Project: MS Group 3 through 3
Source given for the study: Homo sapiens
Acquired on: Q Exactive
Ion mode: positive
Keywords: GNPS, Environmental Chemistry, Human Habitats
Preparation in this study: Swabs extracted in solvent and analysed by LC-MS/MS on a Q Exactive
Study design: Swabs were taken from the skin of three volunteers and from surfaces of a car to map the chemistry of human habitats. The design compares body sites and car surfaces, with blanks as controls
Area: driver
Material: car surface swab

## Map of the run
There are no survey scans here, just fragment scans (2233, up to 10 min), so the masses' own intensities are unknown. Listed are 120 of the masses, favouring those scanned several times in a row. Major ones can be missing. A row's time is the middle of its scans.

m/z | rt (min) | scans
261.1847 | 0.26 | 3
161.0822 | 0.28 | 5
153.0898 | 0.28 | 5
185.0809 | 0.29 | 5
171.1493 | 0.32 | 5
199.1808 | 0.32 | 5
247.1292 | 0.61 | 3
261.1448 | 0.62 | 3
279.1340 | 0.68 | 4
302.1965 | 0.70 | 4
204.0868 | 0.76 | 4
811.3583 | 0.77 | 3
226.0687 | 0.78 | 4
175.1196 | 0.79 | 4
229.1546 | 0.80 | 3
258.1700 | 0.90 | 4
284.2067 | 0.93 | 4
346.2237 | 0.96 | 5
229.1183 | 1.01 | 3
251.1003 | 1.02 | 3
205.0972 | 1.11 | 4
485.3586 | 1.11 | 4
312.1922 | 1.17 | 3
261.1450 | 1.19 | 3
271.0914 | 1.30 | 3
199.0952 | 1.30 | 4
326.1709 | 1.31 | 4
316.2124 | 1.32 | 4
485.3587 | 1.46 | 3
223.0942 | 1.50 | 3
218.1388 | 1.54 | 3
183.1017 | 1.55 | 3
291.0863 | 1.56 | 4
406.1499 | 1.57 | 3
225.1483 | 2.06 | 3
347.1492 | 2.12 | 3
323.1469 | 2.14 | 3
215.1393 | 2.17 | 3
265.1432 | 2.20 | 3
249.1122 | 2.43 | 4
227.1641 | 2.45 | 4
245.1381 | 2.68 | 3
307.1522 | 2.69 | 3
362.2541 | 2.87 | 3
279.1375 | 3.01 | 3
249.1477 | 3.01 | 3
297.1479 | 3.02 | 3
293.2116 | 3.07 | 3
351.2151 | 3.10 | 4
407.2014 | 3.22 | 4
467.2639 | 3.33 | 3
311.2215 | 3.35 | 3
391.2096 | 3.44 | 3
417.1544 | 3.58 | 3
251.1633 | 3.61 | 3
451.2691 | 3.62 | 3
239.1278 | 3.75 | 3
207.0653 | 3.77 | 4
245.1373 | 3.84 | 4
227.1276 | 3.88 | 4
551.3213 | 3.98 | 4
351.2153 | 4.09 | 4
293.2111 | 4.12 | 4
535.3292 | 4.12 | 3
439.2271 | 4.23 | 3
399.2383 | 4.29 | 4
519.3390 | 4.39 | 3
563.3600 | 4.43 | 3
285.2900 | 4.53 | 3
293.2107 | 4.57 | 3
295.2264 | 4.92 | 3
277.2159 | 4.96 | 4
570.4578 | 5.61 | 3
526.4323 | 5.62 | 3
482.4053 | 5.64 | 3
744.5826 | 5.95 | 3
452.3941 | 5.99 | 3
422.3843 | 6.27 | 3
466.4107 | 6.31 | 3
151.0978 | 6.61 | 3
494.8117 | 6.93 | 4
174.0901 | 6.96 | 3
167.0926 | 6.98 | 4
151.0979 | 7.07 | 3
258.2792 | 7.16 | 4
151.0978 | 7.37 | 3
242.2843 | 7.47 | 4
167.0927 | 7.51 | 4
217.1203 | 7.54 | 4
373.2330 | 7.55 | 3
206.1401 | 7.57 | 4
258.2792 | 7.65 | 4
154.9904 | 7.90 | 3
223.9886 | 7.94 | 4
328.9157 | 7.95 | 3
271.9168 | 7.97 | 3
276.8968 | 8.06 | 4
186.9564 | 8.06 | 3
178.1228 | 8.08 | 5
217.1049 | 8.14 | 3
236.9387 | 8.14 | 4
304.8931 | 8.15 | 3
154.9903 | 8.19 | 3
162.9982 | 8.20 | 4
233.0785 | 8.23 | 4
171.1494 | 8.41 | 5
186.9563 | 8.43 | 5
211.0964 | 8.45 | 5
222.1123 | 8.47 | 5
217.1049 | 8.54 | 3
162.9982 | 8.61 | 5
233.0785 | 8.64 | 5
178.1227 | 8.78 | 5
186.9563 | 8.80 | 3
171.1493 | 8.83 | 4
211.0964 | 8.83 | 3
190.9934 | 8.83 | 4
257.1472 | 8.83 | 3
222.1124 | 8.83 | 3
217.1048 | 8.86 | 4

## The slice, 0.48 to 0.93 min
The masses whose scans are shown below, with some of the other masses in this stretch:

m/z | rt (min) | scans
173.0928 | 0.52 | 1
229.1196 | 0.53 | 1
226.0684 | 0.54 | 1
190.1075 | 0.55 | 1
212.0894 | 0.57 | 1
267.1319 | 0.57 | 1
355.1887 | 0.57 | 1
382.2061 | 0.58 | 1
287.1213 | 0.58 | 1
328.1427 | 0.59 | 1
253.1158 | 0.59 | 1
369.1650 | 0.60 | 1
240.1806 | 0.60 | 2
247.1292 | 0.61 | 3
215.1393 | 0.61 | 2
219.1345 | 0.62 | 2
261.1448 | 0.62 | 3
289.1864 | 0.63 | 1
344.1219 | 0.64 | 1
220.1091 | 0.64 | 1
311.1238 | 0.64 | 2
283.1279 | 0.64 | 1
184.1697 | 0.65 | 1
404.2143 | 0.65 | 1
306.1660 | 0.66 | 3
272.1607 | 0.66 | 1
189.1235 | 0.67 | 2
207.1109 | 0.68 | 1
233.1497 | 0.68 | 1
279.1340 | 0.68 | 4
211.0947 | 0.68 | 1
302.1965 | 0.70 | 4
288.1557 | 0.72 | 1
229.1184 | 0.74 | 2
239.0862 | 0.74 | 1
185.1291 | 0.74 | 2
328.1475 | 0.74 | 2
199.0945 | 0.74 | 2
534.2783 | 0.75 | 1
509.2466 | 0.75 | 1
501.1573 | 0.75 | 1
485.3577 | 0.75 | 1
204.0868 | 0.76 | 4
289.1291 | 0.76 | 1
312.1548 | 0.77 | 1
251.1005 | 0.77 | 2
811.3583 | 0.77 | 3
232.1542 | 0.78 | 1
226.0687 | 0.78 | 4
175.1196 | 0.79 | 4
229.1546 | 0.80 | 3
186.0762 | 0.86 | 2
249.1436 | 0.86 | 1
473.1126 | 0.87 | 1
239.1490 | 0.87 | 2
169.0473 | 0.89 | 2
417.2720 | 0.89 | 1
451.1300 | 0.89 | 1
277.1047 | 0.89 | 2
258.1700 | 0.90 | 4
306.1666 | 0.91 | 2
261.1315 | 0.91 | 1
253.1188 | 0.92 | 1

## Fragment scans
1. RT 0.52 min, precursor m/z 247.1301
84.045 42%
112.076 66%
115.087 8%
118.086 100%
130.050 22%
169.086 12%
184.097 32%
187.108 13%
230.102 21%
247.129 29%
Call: Ion formula probably C10H19N2O5+. A better scan would help confirm this. Confidence 0.71.
Fragment ions: 247.129 precursor; 230.102 C10H16NO5+ (NH3 lost); 187.108 C8H15N2O3+ (C2H4O2 lost); 184.097 C9H14NO3+ (CH5NO2 lost); 169.086 C9H13O3+ (CH6N2O2 lost); 130.050 C5H8NO3+; 118.086 C5H12NO2+; 115.087 C5H11N2O+; 112.076 C6H10NO+; 84.045 C4H6NO+
Possible structures for C10H18N2O5 [M+H]+ (probability): 44% gamma-glutamylvaline, CC(C)C(NC(=O)CCC(N)C(=O)O)C(=O)O; 5% 2-amino-5-[[(1S)-1-carboxybutyl]amino]-5-oxopentanoic acid, CCCC(NC(=O)CCC(N)C(=O)O)C(=O)O; 51% not listed

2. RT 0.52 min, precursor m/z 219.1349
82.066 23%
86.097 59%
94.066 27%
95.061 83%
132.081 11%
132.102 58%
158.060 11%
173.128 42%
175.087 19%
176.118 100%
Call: Ion formula C9H19N2O4+; adduct and structure open. Confidence 1.00. Likely class: Carboxylic acids and derivatives.
Fragment ions: 173.128 C8H17N2O2+ (CH2O2 lost); 132.102 C6H14NO2+ (C3H5NO2 lost); 95.061 C5H7N2+; 94.066 C6H8N+; 86.097 C5H12N+; 82.066 C5H8N+

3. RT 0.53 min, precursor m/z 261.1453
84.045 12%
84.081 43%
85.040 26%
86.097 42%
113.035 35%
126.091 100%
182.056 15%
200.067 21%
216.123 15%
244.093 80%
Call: Ion C11H21N2O5+, likely [M+H]+ of C11H20N2O5; structure open. Confidence 0.86. Likely class: Carboxylic acids and derivatives. A better scan would help confirm this.
Fragment ions: 216.123 C10H18NO4+ (CH3NO lost); 126.091 C7H12NO+; 113.035 C4H5N2O2+; 86.097 C5H12N+; 85.040 C3H5N2O+; 84.081 C5H10N+; 84.045 C4H6NO+

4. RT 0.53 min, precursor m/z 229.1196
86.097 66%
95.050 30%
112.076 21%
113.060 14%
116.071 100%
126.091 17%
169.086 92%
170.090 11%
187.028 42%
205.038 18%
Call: Ion C10H17N2O4+, likely [M+H]+ of C10H16N2O4; structure open. A better scan would help confirm this. Confidence 0.76.
Fragment ions: 169.086 C9H13O3+ (CH4N2O lost); 126.091 C7H12NO+; 116.071 C5H10NO2+; 113.060 C6H9O2+; 112.076 C6H10NO+; 95.050 C6H7O+; 86.097 C5H12N+
Possible structures for C10H16N2O4 [M+H]+ (probability): 44% Pyroglutamylvaline, CC(C)C(NC(=O)C1CCC(=O)N1)C(=O)O; 3% 3-(3,6-dioxo-5-propan-2-ylpiperazin-2-yl)propanoic acid, CC(C)C1NC(=O)C(CCC(=O)O)NC1=O; 53% not listed

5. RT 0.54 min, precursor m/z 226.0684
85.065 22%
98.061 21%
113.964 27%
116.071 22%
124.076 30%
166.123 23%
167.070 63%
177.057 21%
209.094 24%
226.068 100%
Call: Ion formula C8H13NNaO5+; adduct and structure open. This ion alone may not settle the call.

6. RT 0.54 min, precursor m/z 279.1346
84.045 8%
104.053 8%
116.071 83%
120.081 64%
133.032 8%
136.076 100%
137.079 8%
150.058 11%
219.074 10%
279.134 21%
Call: [M+H]+ of C14H18N2O4. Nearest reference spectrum tyrosyl-proline, OC(=O)C1CCCN1C(=O)C(N)Cc1ccc(O)cc1; the fit is partial, so an isomer is as likely. Belongs to Carboxylic acids and derivatives.
Fragment ions: 279.134 precursor; 136.076 C8H10NO+; 120.081 C8H10N+; 116.071 C5H10NO2+; 84.045 C4H6NO+

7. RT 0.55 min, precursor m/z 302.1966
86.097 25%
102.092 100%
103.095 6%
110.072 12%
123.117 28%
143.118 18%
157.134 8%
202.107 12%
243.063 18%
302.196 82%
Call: Ion C15H28NO5+, likely [M+H]+ of C15H27NO5; structure open. Confidence 0.82.
Fragment ions: 302.196 precursor; 202.107 C9H16NO4+; 123.117 C9H15+; 102.092 C5H12NO+; 86.097 C5H12N+
Possible structures for C15H27NO5 [M+H]+ (probability): 23% CC1(C)CC(O)CC(C)(C)N1CCOC(=O)CCC(=O)O; 17% CC1(C)CC(OC(=O)CCC(=O)O)CC(C)(C)N1CCO; 60% not listed

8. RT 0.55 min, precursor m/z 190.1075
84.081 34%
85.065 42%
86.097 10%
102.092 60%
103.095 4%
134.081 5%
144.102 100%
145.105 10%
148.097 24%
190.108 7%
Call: Ion formula C8H16NO4+; adduct and structure open. Confidence 1.00.
Fragment ions: 190.108 precursor; 148.097 C6H14NO3+ (C2H2O lost); 144.102 C7H14NO2+ (CH2O2 lost); 134.081 C5H12NO3+ (C3H4O lost); 102.092 C5H12NO+ (C3H4O3 lost); 86.097 C5H12N+; 85.065 C5H9O+; 84.081 C5H10N+

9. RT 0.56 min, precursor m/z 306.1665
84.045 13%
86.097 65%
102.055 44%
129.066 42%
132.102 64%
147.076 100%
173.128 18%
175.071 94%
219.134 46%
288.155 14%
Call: Ion C12H24N3O6+, likely [M+H]+ of C12H23N3O6; structure open. Confidence 0.98. Likely class: Polypeptides.
Fragment ions: 288.155 C12H22N3O5+ (H2O lost); 219.134 C9H19N2O4+ (C3H5NO2 lost); 175.071 C6H11N2O4+; 173.128 C8H17N2O2+; 147.076 C5H11N2O3+; 132.102 C6H14NO2+; 129.066 C5H9N2O2+; 102.055 C4H8NO2+; 86.097 C5H12N+; 84.045 C4H6NO+
Possible structures for C12H23N3O6 [M+H]+ (probability): 49% Ser-Ser-Leu, CC(C)CC(NC(=O)C(CO)NC(=O)C(N)CO)C(=O)O; 10% Ser-Ser-Ile, CCC(C)C(NC(=O)C(CO)NC(=O)C(N)CO)C(=O)O; 41% not listed

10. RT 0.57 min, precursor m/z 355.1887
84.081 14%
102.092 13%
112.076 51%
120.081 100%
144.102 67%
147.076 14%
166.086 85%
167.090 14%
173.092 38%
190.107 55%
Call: Small ions: 147.076 C5H11N2O3+, 120.081 C8H10N+, 112.076 C6H10NO+, 102.092 C5H12NO+, 84.081 C5H10N+. Often a marker: 120.081 (phenylalanine immonium); isomers are possible. Formula: undetermined. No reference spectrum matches.

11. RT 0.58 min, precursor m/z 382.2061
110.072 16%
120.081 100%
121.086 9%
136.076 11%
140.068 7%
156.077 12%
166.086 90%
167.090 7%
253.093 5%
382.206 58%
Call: Small ions: 156.077 C6H10N3O2+, 136.076 C8H10NO+, 120.081 C8H10N+. Often a marker: 120.081 (phenylalanine immonium); isomers are possible. Formula: undetermined. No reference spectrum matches.

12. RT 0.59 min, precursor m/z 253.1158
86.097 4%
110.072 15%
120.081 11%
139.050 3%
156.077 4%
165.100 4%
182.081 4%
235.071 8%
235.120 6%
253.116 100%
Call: Ion formula probably C10H18N2NaO4+. This ion alone may not settle the call. Confidence 0.75.
Fragment ions: 253.116 precursor; 182.081 C9H12NO3+; 165.100 C7H14N2NaO+ (C3H4O3 lost); 139.050 C6H7N2O2+; 120.081 C8H10N+; 86.097 C5H12N+

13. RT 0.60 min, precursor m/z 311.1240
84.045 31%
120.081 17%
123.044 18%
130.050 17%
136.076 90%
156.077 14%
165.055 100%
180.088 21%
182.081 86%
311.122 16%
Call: [M+H]+ of C14H18N2O6, probably Glutamyltyrosine, NC(CCC(=O)NC(Cc1ccc(O)cc1)C(=O)O)C(=O)O. Confidence 0.89. Likely class: Carboxylic acids and derivatives.
Fragment ions: 311.122 precursor; 182.081 C9H12NO3+ from *NC(Cc1ccc(O)cc1)C(=O)O; 165.055 C9H9O3+ from *C(Cc1ccc(O)cc1)C(=O)O; 136.076 C8H10NO+ tyrosine immonium; 130.050 C5H8NO3+ from *C(=O)CCC(N)C(=O)O; 123.044 C7H7O2+; 120.081 C8H10N+ phenylalanine immonium; 84.045 C4H6NO+
Possible structures for C14H18N2O6 [M+H]+ (probability): 89% Glutamyltyrosine, NC(CCC(=O)NC(Cc1ccc(O)cc1)C(=O)O)C(=O)O; 11% not listed

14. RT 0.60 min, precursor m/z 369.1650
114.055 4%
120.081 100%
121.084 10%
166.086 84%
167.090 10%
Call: Mass differences fit C8H13NO5 to 166.086. Small ions: 120.081 C8H10N+. Often a marker: 120.081 (phenylalanine immonium); isomers are possible. Formula: undetermined. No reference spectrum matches.

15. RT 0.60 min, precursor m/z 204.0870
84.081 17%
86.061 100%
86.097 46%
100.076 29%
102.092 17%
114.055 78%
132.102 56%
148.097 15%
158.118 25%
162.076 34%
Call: Ion formula C8H14NO5+; adduct and structure open. Confidence 0.98. Likely class: Carboxylic acids and derivatives.
Fragment ions: 162.076 C6H12NO4+ (C2H2O lost); 148.097 C6H14NO3+ (C2O2 lost); 132.102 C6H14NO2+ (C2O3 lost); 114.055 C5H8NO2+ (C3H6O3 lost); 102.092 C5H12NO+; 100.076 C5H10NO+; 86.097 C5H12N+; 86.061 C4H8NO+; 84.081 C5H10N+

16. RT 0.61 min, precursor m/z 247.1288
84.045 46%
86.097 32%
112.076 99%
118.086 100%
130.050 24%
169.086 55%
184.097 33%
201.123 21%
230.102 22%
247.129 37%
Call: Ion C10H19N2O5+, likely [M+H]+ of C10H18N2O5; structure open. Confidence 0.99. Likely class: Carboxylic acids and derivatives.
Fragment ions: 247.129 precursor; 230.102 C10H16NO5+ (NH3 lost); 201.123 C9H17N2O3+ (CH2O2 lost); 184.097 C9H14NO3+ (CH5NO2 lost); 169.086 C9H13O3+ (CH6N2O2 lost); 130.050 C5H8NO3+; 118.086 C5H12NO2+; 112.076 C6H10NO+; 86.097 C5H12N+; 84.045 C4H6NO+

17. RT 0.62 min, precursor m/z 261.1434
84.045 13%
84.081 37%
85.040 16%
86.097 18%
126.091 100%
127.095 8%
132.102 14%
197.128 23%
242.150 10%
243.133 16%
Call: Ion C11H21N2O5+, likely [M+H]+ of C11H20N2O5; structure open. Confidence 0.97. Likely class: Carboxylic acids and derivatives.
Fragment ions: 243.133 C11H19N2O4+ (H2O lost); 197.128 C10H17N2O2+ (CH2O2 + H2O lost); 132.102 C6H14NO2+; 126.091 C7H12NO+; 86.097 C5H12N+; 85.040 C3H5N2O+; 84.081 C5H10N+; 84.045 C4H6NO+

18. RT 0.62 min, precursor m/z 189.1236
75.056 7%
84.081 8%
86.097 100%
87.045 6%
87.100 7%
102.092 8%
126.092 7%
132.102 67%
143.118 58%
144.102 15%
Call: Ion C8H17N2O3+, likely [M+H]+ of C8H16N2O3; structure open. Confidence 0.94. Likely class: Carboxylic acids and derivatives.
Fragment ions: 144.102 C7H14NO2+ (CH3NO lost); 143.118 C7H15N2O+ (CH2O2 lost); 132.102 C6H14NO2+ (C2H3NO lost); 126.092 C7H12NO+ (CH5NO2 lost); 102.092 C5H12NO+ (C3H5NO2 lost); 87.045 C4H7O2+; 86.097 C5H12N+; 84.081 C5H10N+; 75.056 C2H7N2O+
Possible structures for C8H16N2O3 [M+H]+ (probability): 15% Gly-Ile, CCC(C)C(NC(=O)CN)C(=O)O; 12% Gly-Leu, CC(C)CC(NC(=O)CN)C(=O)O; 73% not listed

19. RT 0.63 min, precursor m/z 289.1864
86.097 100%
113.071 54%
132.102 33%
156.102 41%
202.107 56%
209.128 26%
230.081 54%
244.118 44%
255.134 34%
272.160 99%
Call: Ion formula probably C12H25N4O4+. Confidence 0.51.
Fragment ions: 272.160 C12H22N3O4+ (NH3 lost); 209.128 C11H17N2O2+; 202.107 C9H16NO4+ (C3H9N3 lost); 156.102 C8H14NO2+; 132.102 C6H14NO2+; 113.071 C5H9N2O+; 86.097 C5H12N+

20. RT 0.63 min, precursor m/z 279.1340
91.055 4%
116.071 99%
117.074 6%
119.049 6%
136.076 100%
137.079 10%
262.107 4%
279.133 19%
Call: tyrosyl-proline, C14H18N2O4, [M+H]+, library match (level 2). SMILES NC(Cc1ccc(O)cc1)C(=O)N1CCCC1C(=O)O Regioisomers cannot be ruled out by MS2. (Organic acids and derivatives / Carboxylic acids and derivatives).
Fragment ions: 279.133 precursor; 262.107 C14H16NO4+ (NH3 lost); 136.076 C8H10NO+ tyrosine immonium; 119.049 C8H7O+; 116.071 C5H10NO2+ from *N1CCCC1C(=O)O; 91.055 C7H7+ benzyl/tropylium

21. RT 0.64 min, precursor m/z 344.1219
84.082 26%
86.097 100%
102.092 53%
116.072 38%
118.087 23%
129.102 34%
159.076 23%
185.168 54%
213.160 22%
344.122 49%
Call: Comes out with scan 9, and together they fit one molecule, C12H23N3O6, as [M+H]+ there and [M+K]+ here. So this ion is probably C12H23KN3O6+.
Fragment ions: 344.122 precursor; 213.160 C11H21N2O2+; 159.076 C6H11N2O3+; 129.102 C6H13N2O+; 118.087 C5H12NO2+; 102.092 C5H12NO+; 86.097 C5H12N+

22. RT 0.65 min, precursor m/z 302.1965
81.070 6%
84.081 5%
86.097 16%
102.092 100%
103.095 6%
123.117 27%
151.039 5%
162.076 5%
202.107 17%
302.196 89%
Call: Ion formula probably C15H28NO5+. Confidence 0.66.
Fragment ions: 302.196 precursor; 202.107 C9H16NO4+; 162.076 C6H12NO4+; 151.039 C8H7O3+; 123.117 C9H15+; 102.092 C5H12NO+; 86.097 C5H12N+; 84.081 C5H10N+; 81.070 C6H9+
Possible structures for C15H27NO5 [M+H]+ (probability): 41% CC1(C)CC(O)CC(C)(C)N1CCOC(=O)CCC(=O)O; 8% CC1(C)CC(OC(=O)CCC(=O)O)CC(C)(C)N1CCO; 51% not listed

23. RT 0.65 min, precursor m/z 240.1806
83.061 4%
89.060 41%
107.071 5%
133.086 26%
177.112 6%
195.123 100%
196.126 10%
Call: [M+NH4]+ of C10H22O5, probably 3,6,9,12-Tetraoxatetradecan-1-ol, CCOCCOCCOCCOCCO. Confidence 0.71. Likely class: Organooxygen compounds.
Fragment ions: 195.123 C8H19O5+ (C2H7N lost); 177.112 C8H17O4+; 107.071 C4H11O3+ from *OCCOCCO; 89.060 C4H9O2+
Possible structures for C10H22O5 [M+NH4]+ (probability): 71% 3,6,9,12-Tetraoxatetradecan-1-ol, CCOCCOCCOCCOCCO; 29% not listed

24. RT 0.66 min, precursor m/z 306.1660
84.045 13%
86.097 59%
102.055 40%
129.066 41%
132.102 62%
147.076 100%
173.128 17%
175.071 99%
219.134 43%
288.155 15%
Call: Ion C12H24N3O6+, likely [M+H]+ of C12H23N3O6; structure open. Confidence 0.98. Likely class: Polypeptides.
Fragment ions: 288.155 C12H22N3O5+ (H2O lost); 219.134 C9H19N2O4+ (C3H5NO2 lost); 175.071 C6H11N2O4+; 173.128 C8H17N2O2+; 147.076 C5H11N2O3+; 132.102 C6H14NO2+; 129.066 C5H9N2O2+; 102.055 C4H8NO2+; 86.097 C5H12N+; 84.045 C4H6NO+
Possible structures for C12H23N3O6 [M+H]+ (probability): 49% Ser-Ser-Leu, CC(C)CC(NC(=O)C(CO)NC(=O)C(N)CO)C(=O)O; 10% Ser-Ser-Ile, CCC(C)C(NC(=O)C(CO)NC(=O)C(N)CO)C(=O)O; 41% not listed

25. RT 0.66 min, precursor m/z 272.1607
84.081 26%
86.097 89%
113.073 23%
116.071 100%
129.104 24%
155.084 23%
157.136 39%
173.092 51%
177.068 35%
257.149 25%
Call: Ion C12H22N3O4+, likely [M+H]+ of C12H21N3O4; structure open. A better scan would help confirm this. Confidence 0.91.
Fragment ions: 173.092 C7H13N2O3+ (C5H9NO lost); 116.071 C5H10NO2+; 86.097 C5H12N+; 84.081 C5H10N+

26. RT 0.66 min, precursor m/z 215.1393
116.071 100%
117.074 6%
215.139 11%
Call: Ion C10H19N2O3+, likely [M+H]+ of C10H18N2O3; structure open. Confidence 0.72. Likely class: Carboxylic acids and derivatives.
Fragment ions: 215.139 precursor; 116.071 C5H10NO2+ (C5H9NO lost)

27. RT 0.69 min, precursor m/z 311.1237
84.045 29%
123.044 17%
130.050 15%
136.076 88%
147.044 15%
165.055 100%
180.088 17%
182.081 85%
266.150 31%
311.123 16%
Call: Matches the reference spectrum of Glutamyltyrosine. Formula C14H18N2O6, ion [M+H]+, structure C(CC(N)C(=O)O)C(O)=NC(Cc1ccc(O)cc1)C(=O)O. (Carboxylic acids and derivatives).
Fragment ions: 311.123 precursor; 182.081 C9H12NO3+; 165.055 C9H9O3+ from *C(Cc1ccc(O)cc1)C(=O)O; 147.044 C9H7O2+; 136.076 C8H10NO+ tyrosine immonium; 130.050 C5H8NO3+; 123.044 C7H7O2+; 84.045 C4H6NO+

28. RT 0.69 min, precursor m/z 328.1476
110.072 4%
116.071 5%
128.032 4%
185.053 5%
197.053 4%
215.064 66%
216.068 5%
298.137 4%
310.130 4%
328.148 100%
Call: Ion formula probably C12H23N3NaO6+. Confidence 0.51.
Fragment ions: 328.148 precursor; 298.137 C11H21N3NaO5+ (CH2O lost); 215.064 C6H12N2NaO5+; 197.053 C6H10N2NaO4+; 185.053 C5H10N2NaO4+; 128.032 C3H7NNaO3+; 116.071 C5H10NO2+; 110.072 C5H8N3+

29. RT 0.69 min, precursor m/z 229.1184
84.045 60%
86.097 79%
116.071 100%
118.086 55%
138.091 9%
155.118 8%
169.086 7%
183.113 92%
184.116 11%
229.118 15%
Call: Tentative: Pyroglutamylvaline (C10H16N2O4, [M+H]+), CC(C)C(NC(=O)C1CCC(=O)N1)C(=O)O, or a close isomer. Belongs to Organic acids and derivatives > Carboxylic acids and derivatives.
Fragment ions: 229.118 precursor; 183.113 C9H15N2O2+ (CH2O2 lost); 155.118 C8H15N2O+ (C2H2O3 lost); 138.091 C8H12NO+ (C2H5NO3 lost); 118.086 C5H12NO2+; 116.071 C5H10NO2+; 86.097 C5H12N+; 84.045 C4H6NO+

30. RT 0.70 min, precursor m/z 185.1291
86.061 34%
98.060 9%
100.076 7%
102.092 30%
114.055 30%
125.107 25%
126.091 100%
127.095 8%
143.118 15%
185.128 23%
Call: Ion C9H17N2O2+, likely [M+H]+ of C9H16N2O2; structure open. Confidence 0.79.
Fragment ions: 185.128 precursor; 143.118 C7H15N2O+ (C2H2O lost); 126.091 C7H12NO+ (C2H5NO lost); 114.055 C5H8NO2+ (C4H9N lost); 102.092 C5H12NO+ (C4H5NO lost); 100.076 C5H10NO+ (C4H7NO lost); 98.060 C5H8NO+ (C4H9NO lost); 86.061 C4H8NO+ (C5H9NO lost)
Possible structures for C9H16N2O2 [M+H]+ (probability): 47% N-[3-(2-oxopyrrolidin-1-yl)propyl]acetamide, CC(=O)NCCCN1CCCC1=O; 53% not listed

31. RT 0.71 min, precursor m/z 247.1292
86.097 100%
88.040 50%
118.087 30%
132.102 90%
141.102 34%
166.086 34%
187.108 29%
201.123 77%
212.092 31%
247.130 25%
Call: Ion C10H19N2O5+, likely [M+H]+ of C10H18N2O5; structure open. Confidence 0.99. Likely class: Carboxylic acids and derivatives.
Fragment ions: 247.130 precursor; 212.092 C10H14NO4+ (H2O + NH3 lost); 201.123 C9H17N2O3+ (CH2O2 lost); 187.108 C8H15N2O3+ (C2H4O2 lost); 166.086 C9H12NO2+; 141.102 C7H13N2O+; 132.102 C6H14NO2+; 118.087 C5H12NO2+; 88.040 C3H6NO2+; 86.097 C5H12N+

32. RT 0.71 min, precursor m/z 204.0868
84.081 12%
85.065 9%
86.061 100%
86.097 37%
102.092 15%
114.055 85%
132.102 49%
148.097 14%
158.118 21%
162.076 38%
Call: Ion formula C8H14NO5+; adduct and structure open. Confidence 1.00. Likely class: Carboxylic acids and derivatives.
Fragment ions: 162.076 C6H12NO4+ (C2H2O lost); 148.097 C6H14NO3+ (C2O2 lost); 132.102 C6H14NO2+ (C2O3 lost); 114.055 C5H8NO2+ (C3H6O3 lost); 102.092 C5H12NO+; 86.097 C5H12N+; 86.061 C4H8NO+; 85.065 C5H9O+; 84.081 C5H10N+

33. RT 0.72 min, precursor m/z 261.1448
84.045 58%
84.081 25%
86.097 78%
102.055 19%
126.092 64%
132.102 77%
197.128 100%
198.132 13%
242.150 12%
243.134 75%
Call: Ion C11H21N2O5+, likely [M+H]+ of C11H20N2O5; structure open. Confidence 0.95. Likely class: Carboxylic acids and derivatives.
Fragment ions: 243.134 C11H19N2O4+ (H2O lost); 197.128 C10H17N2O2+ (CH2O2 + H2O lost); 132.102 C6H14NO2+; 126.092 C7H12NO+; 102.055 C4H8NO2+; 86.097 C5H12N+; 84.081 C5H10N+; 84.045 C4H6NO+
Possible structures for C11H20N2O5 [M+H]+ (probability): 43% glutamylisoleucine, CCC(C)C(NC(=O)C(N)CCC(=O)O)C(=O)O; 3% Glu-Leu, CC(C)CC(NC(=O)C(N)CCC(=O)O)C(=O)O; 3% gamma-Glu-Ile, CCC(C)C(NC(=O)CCC(N)C(=O)O)C(=O)O; 51% not listed

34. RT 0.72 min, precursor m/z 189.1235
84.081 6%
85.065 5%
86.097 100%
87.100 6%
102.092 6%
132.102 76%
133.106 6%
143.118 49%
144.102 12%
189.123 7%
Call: Ion C8H17N2O3+, likely [M+H]+ of C8H16N2O3; structure open. Confidence 0.94. Likely class: Carboxylic acids and derivatives.
Fragment ions: 189.123 precursor; 144.102 C7H14NO2+ (CH3NO lost); 143.118 C7H15N2O+ (CH2O2 lost); 132.102 C6H14NO2+ (C2H3NO lost); 102.092 C5H12NO+ (C3H5NO2 lost); 86.097 C5H12N+; 85.065 C5H9O+; 84.081 C5H10N+
Possible structures for C8H16N2O3 [M+H]+ (probability): 15% Gly-Ile, CCC(C)C(NC(=O)CN)C(=O)O; 12% Gly-Leu, CC(C)CC(NC(=O)CN)C(=O)O; 73% not listed

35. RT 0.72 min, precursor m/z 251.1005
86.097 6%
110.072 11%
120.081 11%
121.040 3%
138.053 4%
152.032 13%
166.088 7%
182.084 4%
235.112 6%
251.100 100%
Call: Elutes with scan 29, and the two masses fit one molecule, C10H16N2O4, as [M+H]+ there and [M+Na]+ here. The ion is then C10H16N2NaO4+.

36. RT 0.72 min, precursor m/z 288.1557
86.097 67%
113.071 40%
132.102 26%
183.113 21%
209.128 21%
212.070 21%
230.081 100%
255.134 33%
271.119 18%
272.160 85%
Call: Ion formula C12H22N3O5+; adduct and structure open. This ion alone may not settle the call.

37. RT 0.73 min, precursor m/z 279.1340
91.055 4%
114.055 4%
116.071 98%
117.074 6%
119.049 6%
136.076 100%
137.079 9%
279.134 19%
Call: Level 2: tyrosyl-proline | C14H18N2O4 | [M+H]+ | NC(Cc1ccc(O)cc1)C(=O)N1CCCC1C(=O)O Isomers are not excluded. Belongs to Organic acids and derivatives > Carboxylic acids and derivatives.
Fragment ions: 279.134 precursor; 136.076 C8H10NO+ tyrosine immonium; 119.049 C8H7O+; 116.071 C5H10NO2+ from *N1CCCC1C(=O)O; 114.055 C5H8NO2+ from *N1CCCC1C(=O)O; 91.055 C7H7+ benzyl/tropylium

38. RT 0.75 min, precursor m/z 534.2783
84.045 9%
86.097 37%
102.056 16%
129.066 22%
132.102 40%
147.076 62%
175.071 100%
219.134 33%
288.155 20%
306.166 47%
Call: Ion formula probably C22H40N5O10+. Confidence 0.74.
Fragment ions: 306.166 C12H24N3O6+; 288.155 C12H22N3O5+; 219.134 C9H19N2O4+; 175.071 C6H11N2O4+; 147.076 C5H11N2O3+; 132.102 C6H14NO2+; 129.066 C5H9N2O2+; 86.097 C5H12N+; 84.045 C4H6NO+

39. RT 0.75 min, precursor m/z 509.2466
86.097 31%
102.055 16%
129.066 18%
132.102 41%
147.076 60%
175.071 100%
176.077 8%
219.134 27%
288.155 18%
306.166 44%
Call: Mass differences fit C8H13NO5 to 306.166. Small ions: 147.076 C5H11N2O3+, 132.102 C6H14NO2+, 129.066 C5H9N2O2+, 102.055 C4H8NO2+, 86.097 C5H12N+. Often a marker: 86.097 (leucine or isoleucine immonium); isomers are possible. Formula: undetermined. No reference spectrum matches.

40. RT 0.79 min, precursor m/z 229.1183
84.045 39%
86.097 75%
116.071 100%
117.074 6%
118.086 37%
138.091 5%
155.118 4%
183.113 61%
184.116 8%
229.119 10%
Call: Ion C10H17N2O4+, likely [M+H]+ of C10H16N2O4; structure open. Confidence 0.87. Likely class: Carboxylic acids and derivatives.
Fragment ions: 229.119 precursor; 183.113 C9H15N2O2+ (CH2O2 lost); 155.118 C8H15N2O+ (C2H2O3 lost); 138.091 C8H12NO+ (C2H5NO3 lost); 118.086 C5H12NO2+; 116.071 C5H10NO2+; 86.097 C5H12N+; 84.045 C4H6NO+
Possible structures for C10H16N2O4 [M+H]+ (probability): 23% Pyroglutamylvaline, CC(C)C(NC(=O)C1CCC(=O)N1)C(=O)O; 3% Hydroxyprolyl-Proline, O=C(O)C1CCCN1C(=O)C1CC(O)CN1; 3% CC(C)C(N)C(=O)N1C(=O)CCC1C(=O)O; 71% not listed

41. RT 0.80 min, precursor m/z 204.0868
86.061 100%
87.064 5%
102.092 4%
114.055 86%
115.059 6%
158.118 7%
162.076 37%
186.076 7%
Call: Ion formula C8H14NO5+; adduct and structure open. Confidence 1.00. Likely class: Carboxylic acids and derivatives.
Fragment ions: 186.076 C8H12NO4+ (H2O lost); 162.076 C6H12NO4+ (C2H2O lost); 114.055 C5H8NO2+ (C3H6O3 lost); 102.092 C5H12NO+; 86.061 C4H8NO+

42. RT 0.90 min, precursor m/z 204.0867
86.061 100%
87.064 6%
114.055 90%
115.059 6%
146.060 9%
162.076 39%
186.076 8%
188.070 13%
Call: Ion formula C8H14NO5+; adduct and structure open. Confidence 1.00. Likely class: Carboxylic acids and derivatives.
Fragment ions: 186.076 C8H12NO4+ (H2O lost); 162.076 C6H12NO4+ (C2H2O lost); 114.055 C5H8NO2+ (C3H6O3 lost); 86.061 C4H8NO+

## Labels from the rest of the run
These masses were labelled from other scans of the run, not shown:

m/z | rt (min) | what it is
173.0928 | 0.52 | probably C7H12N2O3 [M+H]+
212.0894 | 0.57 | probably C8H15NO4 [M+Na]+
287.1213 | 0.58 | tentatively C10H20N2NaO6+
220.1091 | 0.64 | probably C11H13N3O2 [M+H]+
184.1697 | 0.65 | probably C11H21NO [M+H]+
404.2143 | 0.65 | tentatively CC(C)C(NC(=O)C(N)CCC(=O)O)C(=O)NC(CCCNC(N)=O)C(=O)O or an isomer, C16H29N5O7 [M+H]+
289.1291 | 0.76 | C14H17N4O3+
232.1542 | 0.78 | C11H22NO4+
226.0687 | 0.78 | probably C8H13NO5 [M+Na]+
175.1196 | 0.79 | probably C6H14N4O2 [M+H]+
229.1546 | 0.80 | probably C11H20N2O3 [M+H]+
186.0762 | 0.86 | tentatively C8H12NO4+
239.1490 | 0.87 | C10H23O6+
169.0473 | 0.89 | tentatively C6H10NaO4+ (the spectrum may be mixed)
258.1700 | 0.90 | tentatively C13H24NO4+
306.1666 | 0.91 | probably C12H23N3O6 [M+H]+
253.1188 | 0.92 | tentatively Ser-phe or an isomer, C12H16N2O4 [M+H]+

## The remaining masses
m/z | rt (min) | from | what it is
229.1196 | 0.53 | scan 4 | probably C10H16N2O4 [M+H]+
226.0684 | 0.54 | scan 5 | probably C8H13NNaO5+
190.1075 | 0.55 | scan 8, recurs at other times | C8H16NO4+ (perhaps background, or a peak's tail)
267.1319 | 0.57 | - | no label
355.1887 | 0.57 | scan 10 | no label
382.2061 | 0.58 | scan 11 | no label
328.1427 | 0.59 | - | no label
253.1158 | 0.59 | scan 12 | tentatively C10H18N2NaO4+
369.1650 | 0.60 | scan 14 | no label
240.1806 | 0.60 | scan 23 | likely 3,6,9,12-Tetraoxatetradecan-1-ol, C10H22O5 [M+NH4]+, usually a lab contaminant
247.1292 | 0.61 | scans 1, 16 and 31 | probably C10H18N2O5 [M+H]+
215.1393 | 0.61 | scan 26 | probably C10H18N2O3 [M+H]+
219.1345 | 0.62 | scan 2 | C9H19N2O4+
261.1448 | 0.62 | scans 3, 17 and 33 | probably C11H20N2O5 [M+H]+
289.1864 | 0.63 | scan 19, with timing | probably [M+NH4]+ of the molecule that gives 272.1607 (C12H21N3O4)
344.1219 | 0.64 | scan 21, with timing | probably [M+K]+ of the molecule that gives 306.1660 (C12H23N3O6)
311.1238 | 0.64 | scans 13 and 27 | likely Glutamyltyrosine, C14H18N2O6 [M+H]+
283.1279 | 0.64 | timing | probably [M+Na]+ of the molecule that gives 261.1448 (C11H20N2O5)
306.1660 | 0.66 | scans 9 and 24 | probably C12H23N3O6 [M+H]+
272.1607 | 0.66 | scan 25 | probably C12H21N3O4 [M+H]+
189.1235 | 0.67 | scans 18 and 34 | probably C8H16N2O3 [M+H]+
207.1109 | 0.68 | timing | probably [M+Na]+ of the molecule that gives 185.1291 (C9H16N2O2)
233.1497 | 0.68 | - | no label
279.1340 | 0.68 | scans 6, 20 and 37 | putatively tyrosyl-proline, C14H18N2O4 [M+H]+
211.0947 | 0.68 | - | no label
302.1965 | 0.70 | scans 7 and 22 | probably C15H27NO5 [M+H]+
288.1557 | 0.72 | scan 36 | probably C12H22N3O5+
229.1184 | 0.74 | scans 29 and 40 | tentatively Pyroglutamylvaline or an isomer, C10H16N2O4 [M+H]+
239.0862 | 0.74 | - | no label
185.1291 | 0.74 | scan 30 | probably C9H16N2O2 [M+H]+
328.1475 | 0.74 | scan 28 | tentatively C12H23N3NaO6+
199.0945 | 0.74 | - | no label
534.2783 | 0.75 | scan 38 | tentatively C22H40N5O10+
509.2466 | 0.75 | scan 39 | no label
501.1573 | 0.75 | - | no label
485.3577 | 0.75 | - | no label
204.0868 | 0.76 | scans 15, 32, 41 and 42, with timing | probably [M+H]+ of the molecule that gives 226.0687 (C8H13NO5)
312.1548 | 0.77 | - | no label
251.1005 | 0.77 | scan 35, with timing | probably [M+Na]+ of the molecule that gives 229.1184 (tentatively Pyroglutamylvaline or an isomer)
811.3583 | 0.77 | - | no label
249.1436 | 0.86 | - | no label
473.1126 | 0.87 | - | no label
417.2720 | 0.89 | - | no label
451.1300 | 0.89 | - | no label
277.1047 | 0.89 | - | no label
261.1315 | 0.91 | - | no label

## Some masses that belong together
- At 0.62 min, 2 masses probably come from one molecule, C11H20N2O5: 261.1448 [M+H]+ and 283.1279 [M+Na]+.
- At 0.66 min, 2 masses probably come from one molecule, C12H23N3O6: 306.1660 [M+H]+ and 344.1219 [M+K]+.
- At 0.66 min, 2 masses probably come from one molecule, C12H21N3O4: 272.1607 [M+H]+ and 289.1864 [M+NH4]+.
- At 0.74 min, 2 masses probably come from one molecule, tentatively Pyroglutamylvaline or an isomer (C10H16N2O4): 229.1184 [M+H]+ and 251.1005 [M+Na]+.
- At 0.74 min, 2 masses probably come from one molecule, C9H16N2O2: 185.1291 [M+H]+ and 207.1109 [M+Na]+.
- At 0.78 min, 2 masses probably come from one molecule, C8H13NO5: 226.0687 [M+Na]+ and 204.0868 [M+H]+.